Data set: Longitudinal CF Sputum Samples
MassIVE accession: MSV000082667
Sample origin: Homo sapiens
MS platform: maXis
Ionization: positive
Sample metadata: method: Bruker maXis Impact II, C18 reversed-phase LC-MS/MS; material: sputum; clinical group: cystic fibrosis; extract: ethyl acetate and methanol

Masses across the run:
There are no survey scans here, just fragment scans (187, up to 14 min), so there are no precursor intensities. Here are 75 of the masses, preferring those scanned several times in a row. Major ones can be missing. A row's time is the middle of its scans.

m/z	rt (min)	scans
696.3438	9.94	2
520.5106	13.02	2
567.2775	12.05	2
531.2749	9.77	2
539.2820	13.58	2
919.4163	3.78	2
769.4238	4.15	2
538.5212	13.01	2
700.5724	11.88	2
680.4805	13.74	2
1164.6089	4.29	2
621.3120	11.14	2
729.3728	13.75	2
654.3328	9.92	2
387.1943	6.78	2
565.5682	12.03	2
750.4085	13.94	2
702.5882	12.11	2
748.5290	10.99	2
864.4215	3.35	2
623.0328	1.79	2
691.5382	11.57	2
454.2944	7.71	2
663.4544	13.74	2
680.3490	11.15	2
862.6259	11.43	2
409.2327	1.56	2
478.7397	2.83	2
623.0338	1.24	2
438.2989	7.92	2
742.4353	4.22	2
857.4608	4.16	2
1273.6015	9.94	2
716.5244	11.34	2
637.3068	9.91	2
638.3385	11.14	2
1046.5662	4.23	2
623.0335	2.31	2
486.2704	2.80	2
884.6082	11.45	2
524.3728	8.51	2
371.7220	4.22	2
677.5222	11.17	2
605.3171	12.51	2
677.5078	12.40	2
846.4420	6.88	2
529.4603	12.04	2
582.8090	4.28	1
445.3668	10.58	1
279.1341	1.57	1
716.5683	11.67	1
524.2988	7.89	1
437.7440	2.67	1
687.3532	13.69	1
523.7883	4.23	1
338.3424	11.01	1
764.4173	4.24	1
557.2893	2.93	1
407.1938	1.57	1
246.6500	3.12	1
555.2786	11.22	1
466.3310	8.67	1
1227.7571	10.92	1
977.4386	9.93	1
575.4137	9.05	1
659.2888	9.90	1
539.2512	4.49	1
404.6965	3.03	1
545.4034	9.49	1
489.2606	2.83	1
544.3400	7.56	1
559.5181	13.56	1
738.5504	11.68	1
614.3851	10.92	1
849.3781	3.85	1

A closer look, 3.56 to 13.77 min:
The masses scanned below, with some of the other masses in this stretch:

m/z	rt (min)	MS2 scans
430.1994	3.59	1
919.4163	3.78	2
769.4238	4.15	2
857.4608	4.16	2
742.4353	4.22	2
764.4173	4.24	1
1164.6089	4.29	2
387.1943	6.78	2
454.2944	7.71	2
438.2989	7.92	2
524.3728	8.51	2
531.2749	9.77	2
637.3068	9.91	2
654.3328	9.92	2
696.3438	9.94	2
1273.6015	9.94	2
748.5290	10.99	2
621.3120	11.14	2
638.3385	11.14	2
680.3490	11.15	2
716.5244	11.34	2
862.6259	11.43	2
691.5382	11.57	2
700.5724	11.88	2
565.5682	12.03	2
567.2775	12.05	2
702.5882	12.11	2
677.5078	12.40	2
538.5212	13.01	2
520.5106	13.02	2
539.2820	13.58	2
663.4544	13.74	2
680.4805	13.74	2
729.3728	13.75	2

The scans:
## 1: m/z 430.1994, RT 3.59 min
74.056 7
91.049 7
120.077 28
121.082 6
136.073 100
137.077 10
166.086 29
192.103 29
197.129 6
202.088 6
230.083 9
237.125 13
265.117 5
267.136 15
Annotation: [M+H]+ of C22H27N3O6; probably Tyr-Thr-Phe, CC(O)C(NC(=O)C(N)Cc1ccc(O)cc1)C(=O)NC(Cc1ccccc1)C(=O)O or a near isomer. Likely class: Carboxylic acids and derivatives.
Assigned peaks: 267.136 = C18H19O2+ (C4H9N3O4 lost); 265.117 = C13H17N2O4+ (C9H11NO2 lost); 197.129 = C10H17N2O2+; 192.103 = C11H14NO2+; 166.086 = C9H12NO2+; 120.077 = C3H10N3O2+; 91.049 = C2H7N2O2+

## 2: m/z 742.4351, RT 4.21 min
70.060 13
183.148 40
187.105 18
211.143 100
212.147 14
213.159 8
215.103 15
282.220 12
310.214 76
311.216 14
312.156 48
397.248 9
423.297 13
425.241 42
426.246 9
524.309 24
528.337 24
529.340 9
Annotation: Ion C34H60N7O11+, likely [M+H]+ of C34H59N7O11; structure open.
Assigned peaks: 397.248 = C24H33N2O3+; 282.220 = C20H28N+; 213.159 = C11H21N2O2+; 211.143 = C11H19N2O2+; 183.148 = C10H19N2O+

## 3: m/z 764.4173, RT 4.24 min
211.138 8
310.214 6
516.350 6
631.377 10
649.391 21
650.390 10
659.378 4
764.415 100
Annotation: Appears at about the same time as scan 2, and the two masses fit one molecule, C34H59N7O11, as [M+H]+ there and [M+Na]+ here. The ion is then C34H59N7NaO11+.

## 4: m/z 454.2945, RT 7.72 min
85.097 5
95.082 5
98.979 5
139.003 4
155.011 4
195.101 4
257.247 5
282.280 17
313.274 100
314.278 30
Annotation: Lipid: LPE 16:0 (C21H44NO7P, [M+H]+). Branching and the place of the chain on the backbone are not determined.
Assigned peaks: 313.274 = C19H37O3+ (C2H8NO4P lost); 282.280 = C18H36NO+ (C3H9O6P lost); 257.247 = C16H33O2+ (C5H12NO5P lost)

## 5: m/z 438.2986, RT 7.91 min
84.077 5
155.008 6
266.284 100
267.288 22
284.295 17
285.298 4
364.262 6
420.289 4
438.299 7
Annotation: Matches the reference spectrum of LPE O-16:1: C21H44NO6P, ion [M+H]+. Double-bond position and branching are not determined.
Assigned peaks: 438.299 = precursor; 420.289 = C21H43NO5P+ (H2O lost); 364.262 = C18H39NO4P+ (C3H6O2 lost); 284.295 = C18H38NO+ (C3H7O5P lost); 266.284 = C18H36N+ (C3H9O6P lost); 155.008 = C3H8O5P+

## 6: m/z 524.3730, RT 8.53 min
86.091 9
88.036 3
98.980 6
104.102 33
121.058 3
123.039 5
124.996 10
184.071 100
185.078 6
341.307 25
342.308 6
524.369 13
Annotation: [M+H]+ of LPC 18:0, C26H54NO7P; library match, given at the level the spectrum supports.
Assigned peaks: 524.369 = precursor; 184.071 = C5H15NO4P+

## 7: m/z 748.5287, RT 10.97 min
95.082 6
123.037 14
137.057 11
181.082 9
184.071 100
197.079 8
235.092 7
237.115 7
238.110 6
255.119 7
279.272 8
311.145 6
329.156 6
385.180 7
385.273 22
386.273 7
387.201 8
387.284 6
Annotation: Ion formula probably C43H75NO7P+.
Assigned peaks: 311.145 = C23H19O+; 197.079 = C10H13O4+; 184.071 = C5H15NO4P+

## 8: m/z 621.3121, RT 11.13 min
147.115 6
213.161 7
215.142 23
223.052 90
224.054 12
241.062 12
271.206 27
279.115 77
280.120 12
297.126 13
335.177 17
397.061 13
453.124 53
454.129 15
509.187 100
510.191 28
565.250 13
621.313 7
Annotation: Ion C33H51O7P2+, likely [M+H]+ of C33H50O7P2; structure open.
Assigned peaks: 621.313 = precursor; 565.250 = C29H43O7P2+ (C4H8 lost); 509.187 = C25H35O7P2+ (C8H16 lost); 453.124 = C21H27O7P2+ (C12H24 lost); 397.061 = C17H19O7P2+; 271.206 = C19H27O+; 215.142 = C15H19O+; 213.161 = C16H21+; 147.115 = C11H15+

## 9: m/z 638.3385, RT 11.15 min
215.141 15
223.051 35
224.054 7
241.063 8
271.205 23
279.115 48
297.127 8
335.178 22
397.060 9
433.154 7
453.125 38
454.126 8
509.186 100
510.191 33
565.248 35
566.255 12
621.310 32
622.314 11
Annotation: Comes out with scan 8, and the two masses fit one molecule, C33H50O7P2, as [M+H]+ there and [M+NH4]+ here. Tentatively CC(C)(C)c1ccc(OP2OCC3(CO2)COP(=O)(Oc2ccc(C(C)(C)C)cc2C(C)(C)C)OC3)c(C(C)(C)C)c1 (C33H50O7P2, [M+NH4]+).
Possible structures for C33H50O7P2 [M+NH4]+ (probability): CC(C)(C)c1ccc(OP2OCC3(CO2)COP(=O)(Oc2ccc(C(C)(C)C)cc2C(C)(C)C)OC3)c(C(C)(C)C)c1 53%; something else 47%
Assigned peaks: 621.310 = C33H51O7P2+ (NH3 lost); 565.248 = C29H43O7P2+ (C4H11N lost); 509.186 = C25H35O7P2+ (C8H19N lost); 453.125 = C21H27O7P2+ (C12H27N lost); 433.154 = C19H31O7P2+; 397.060 = C17H19O7P2+; 271.205 = C19H27O+; 223.051 = C11H12O3P+; 215.141 = C15H19O+

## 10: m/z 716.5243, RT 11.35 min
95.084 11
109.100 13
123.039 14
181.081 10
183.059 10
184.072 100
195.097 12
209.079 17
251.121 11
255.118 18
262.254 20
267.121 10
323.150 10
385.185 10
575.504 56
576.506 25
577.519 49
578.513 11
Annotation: Ion formula probably C39H75NO8P+.
Assigned peaks: 578.513 = C36H68NO4+ (C3H7O4P lost); 577.519 = C37H69O4+ (C2H6NO4P lost); 575.504 = C37H67O4+ (C2H8NO4P lost); 267.121 = C14H19O5+; 262.254 = C18H32N+; 255.118 = C20H15+; 209.079 = C11H13O4+; 184.072 = C5H15NO4P+; 109.100 = C8H13+

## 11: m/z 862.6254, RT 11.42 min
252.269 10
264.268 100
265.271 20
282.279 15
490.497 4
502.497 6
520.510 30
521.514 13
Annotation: Hex2Cer 18:1;O2/16:0, C46H87NO13, [M+H]+ (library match). Double-bond positions are not determined.
Assigned peaks: 520.510 = C34H66NO2+; 502.497 = C34H64NO+; 490.497 = C33H64NO+; 282.279 = C18H36NO+; 264.268 = C18H34N+; 252.269 = C17H34N+

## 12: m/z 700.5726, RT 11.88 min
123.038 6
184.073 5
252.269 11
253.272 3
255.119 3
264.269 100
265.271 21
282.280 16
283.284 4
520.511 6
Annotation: HexCer 18:1;O2/16:0, C40H77NO8, [M+H]+; hexosylceramide by its class-specific fragments.
Assigned peaks: 520.511 = C34H66NO2+ (C6H12O6 lost); 282.280 = C18H36NO+; 264.269 = C18H34N+; 252.269 = C17H34N+

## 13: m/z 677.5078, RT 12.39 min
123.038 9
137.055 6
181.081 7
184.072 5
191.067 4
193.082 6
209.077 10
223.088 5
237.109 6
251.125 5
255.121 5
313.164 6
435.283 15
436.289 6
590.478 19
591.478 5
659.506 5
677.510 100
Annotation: Ion formula probably C37H70N2NaO7+. This spectrum alone may not be enough to confirm it.
Possible structures for C37H70N2O7 [M+Na]+ (probability): CC(C)CCCCCCCCCCCC(=O)OC(CCCCCCCCCCCC(C)C)CC(=O)NCC(=O)NC(CO)C(=O)O 26%; NAGlySer 15:0/17:0, CCCCCCCCCCCCCCC(=O)OC(CCCCCCCC)CCCCCCCC(=O)NCC(=O)NC(CO)C(=O)O 4%; CCCC(C)CCCCCCCCCC(CC(=O)NCC(=O)NC(CO)C(=O)O)OC(=O)CCCCCCCCCCCC(C)C 3%; something else 67%
Assigned peaks: 677.510 = precursor; 435.283 = C22H40N2NaO5+; 223.088 = C14H11N2O+; 181.081 = C5H13N2O5+; 137.055 = C3H9N2O4+

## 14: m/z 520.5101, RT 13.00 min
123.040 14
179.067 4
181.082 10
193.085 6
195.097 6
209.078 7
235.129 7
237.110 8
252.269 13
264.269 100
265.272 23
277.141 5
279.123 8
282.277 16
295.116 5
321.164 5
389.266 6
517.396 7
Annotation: [M+H-H2O]+ of Cer 18:1;O2/16:0, C34H67NO3 (rule-based lipid annotation). Double-bond positions are not determined.
Assigned peaks: 282.277 = C18H36NO+; 264.269 = C18H34N+; 252.269 = C17H34N+

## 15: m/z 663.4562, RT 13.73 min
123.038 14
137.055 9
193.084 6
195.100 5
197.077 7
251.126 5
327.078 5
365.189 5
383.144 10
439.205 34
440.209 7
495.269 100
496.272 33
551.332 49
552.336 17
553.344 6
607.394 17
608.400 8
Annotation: Level 3: C42H63O4P | [M+H]+ | Tris(2,4-di-tert-butylphenyl)phosphate or isomer | c1cc(C(C)(C)C)cc(C(C)(C)C)c1OP(=O)(Oc1ccc(C(C)(C)C)cc1C(C)(C)C)Oc1ccc(C(C)(C)C)cc1C(C)(C)C.
Assigned peaks: 607.394 = C38H56O4P+ (C4H8 lost); 551.332 = C34H48O4P+ (C8H16 lost); 495.269 = C30H40O4P+ (C12H24 lost); 439.205 = C26H32O4P+

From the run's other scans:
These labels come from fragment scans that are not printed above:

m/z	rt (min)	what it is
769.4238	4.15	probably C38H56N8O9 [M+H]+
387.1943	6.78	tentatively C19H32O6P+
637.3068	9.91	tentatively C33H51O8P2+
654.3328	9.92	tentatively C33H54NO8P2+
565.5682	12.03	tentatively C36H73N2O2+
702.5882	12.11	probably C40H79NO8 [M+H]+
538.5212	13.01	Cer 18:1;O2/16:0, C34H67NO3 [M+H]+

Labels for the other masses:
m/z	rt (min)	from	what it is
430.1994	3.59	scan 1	likely Tyr-Thr-Phe or an isomer, C22H27N3O6 [M+H]+
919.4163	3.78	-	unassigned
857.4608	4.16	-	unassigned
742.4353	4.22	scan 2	probably C34H59N7O11 [M+H]+
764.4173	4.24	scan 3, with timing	probably [M+Na]+ of the molecule that gives 742.4353 (C34H59N7O11)
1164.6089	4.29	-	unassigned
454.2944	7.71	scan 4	LPE 16:0, C21H44NO7P [M+H]+
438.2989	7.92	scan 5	putatively LPE O-16:1, C21H44NO6P [M+H]+
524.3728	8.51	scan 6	putatively LPC 18:0, C26H54NO7P [M+H]+
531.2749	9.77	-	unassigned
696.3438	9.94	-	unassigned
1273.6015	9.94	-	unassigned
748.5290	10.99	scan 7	tentatively C43H75NO7P+
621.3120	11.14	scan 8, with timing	probably [M+H]+ of the molecule that gives 638.3385 (C33H50O7P2), usually a lab contaminant
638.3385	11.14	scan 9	tentatively CC(C)(C)c1ccc(OP2OCC3(CO2)COP(=O)(Oc2ccc(C(C)(C)C)cc2C(C)(C)C)OC3)c(C(C)(C)C)c1, C33H50O7P2 [M+NH4]+, usually a lab contaminant
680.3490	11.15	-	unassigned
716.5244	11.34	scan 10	tentatively C39H75NO8P+
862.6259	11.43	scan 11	putatively Hex2Cer 18:1;O2/16:0, C46H87NO13 [M+H]+
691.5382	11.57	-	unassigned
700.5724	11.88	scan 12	HexCer 18:1;O2/16:0, C40H77NO8 [M+H]+
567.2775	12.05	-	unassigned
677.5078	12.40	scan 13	tentatively C37H70N2NaO7+
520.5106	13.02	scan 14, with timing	probably [M+H-H2O]+ of the molecule that gives 538.5212 (Cer 18:1;O2/16:0)
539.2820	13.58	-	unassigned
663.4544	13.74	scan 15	tentatively Tris(2,4-di-tert-butylphenyl)phosphate or an isomer, C42H63O4P [M+H]+, usually a lab contaminant
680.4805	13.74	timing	probably [M+NH4]+ of the molecule that gives 663.4544 (tentatively Tris(2,4-di-tert-butylphenyl)phosphate or an isomer), usually a lab contaminant
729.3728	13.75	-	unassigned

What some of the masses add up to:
- At 4.22 min, 2 masses probably come from one molecule, C34H59N7O11: 742.4353 [M+H]+ and 764.4173 [M+Na]+.
- At 11.14 min, 2 masses probably come from one molecule, tentatively CC(C)(C)c1ccc(OP2OCC3(CO2)COP(=O)(Oc2ccc(C(C)(C)C)cc2C(C)(C)C)OC3)c(C(C)(C)C)c1 (C33H50O7P2), usually a lab contaminant: 638.3385 [M+NH4]+ and 621.3120 [M+H]+.
- At 13.01 min, 2 masses probably come from one molecule, Cer 18:1;O2/16:0 (C34H67NO3): 538.5212 [M+H]+ and 520.5106 [M+H-H2O]+.
- At 13.74 min, 2 masses probably come from one molecule, tentatively Tris(2,4-di-tert-butylphenyl)phosphate or an isomer (C42H63O4P), usually a lab contaminant: 663.4544 [M+H]+ and 680.4805 [M+NH4]+.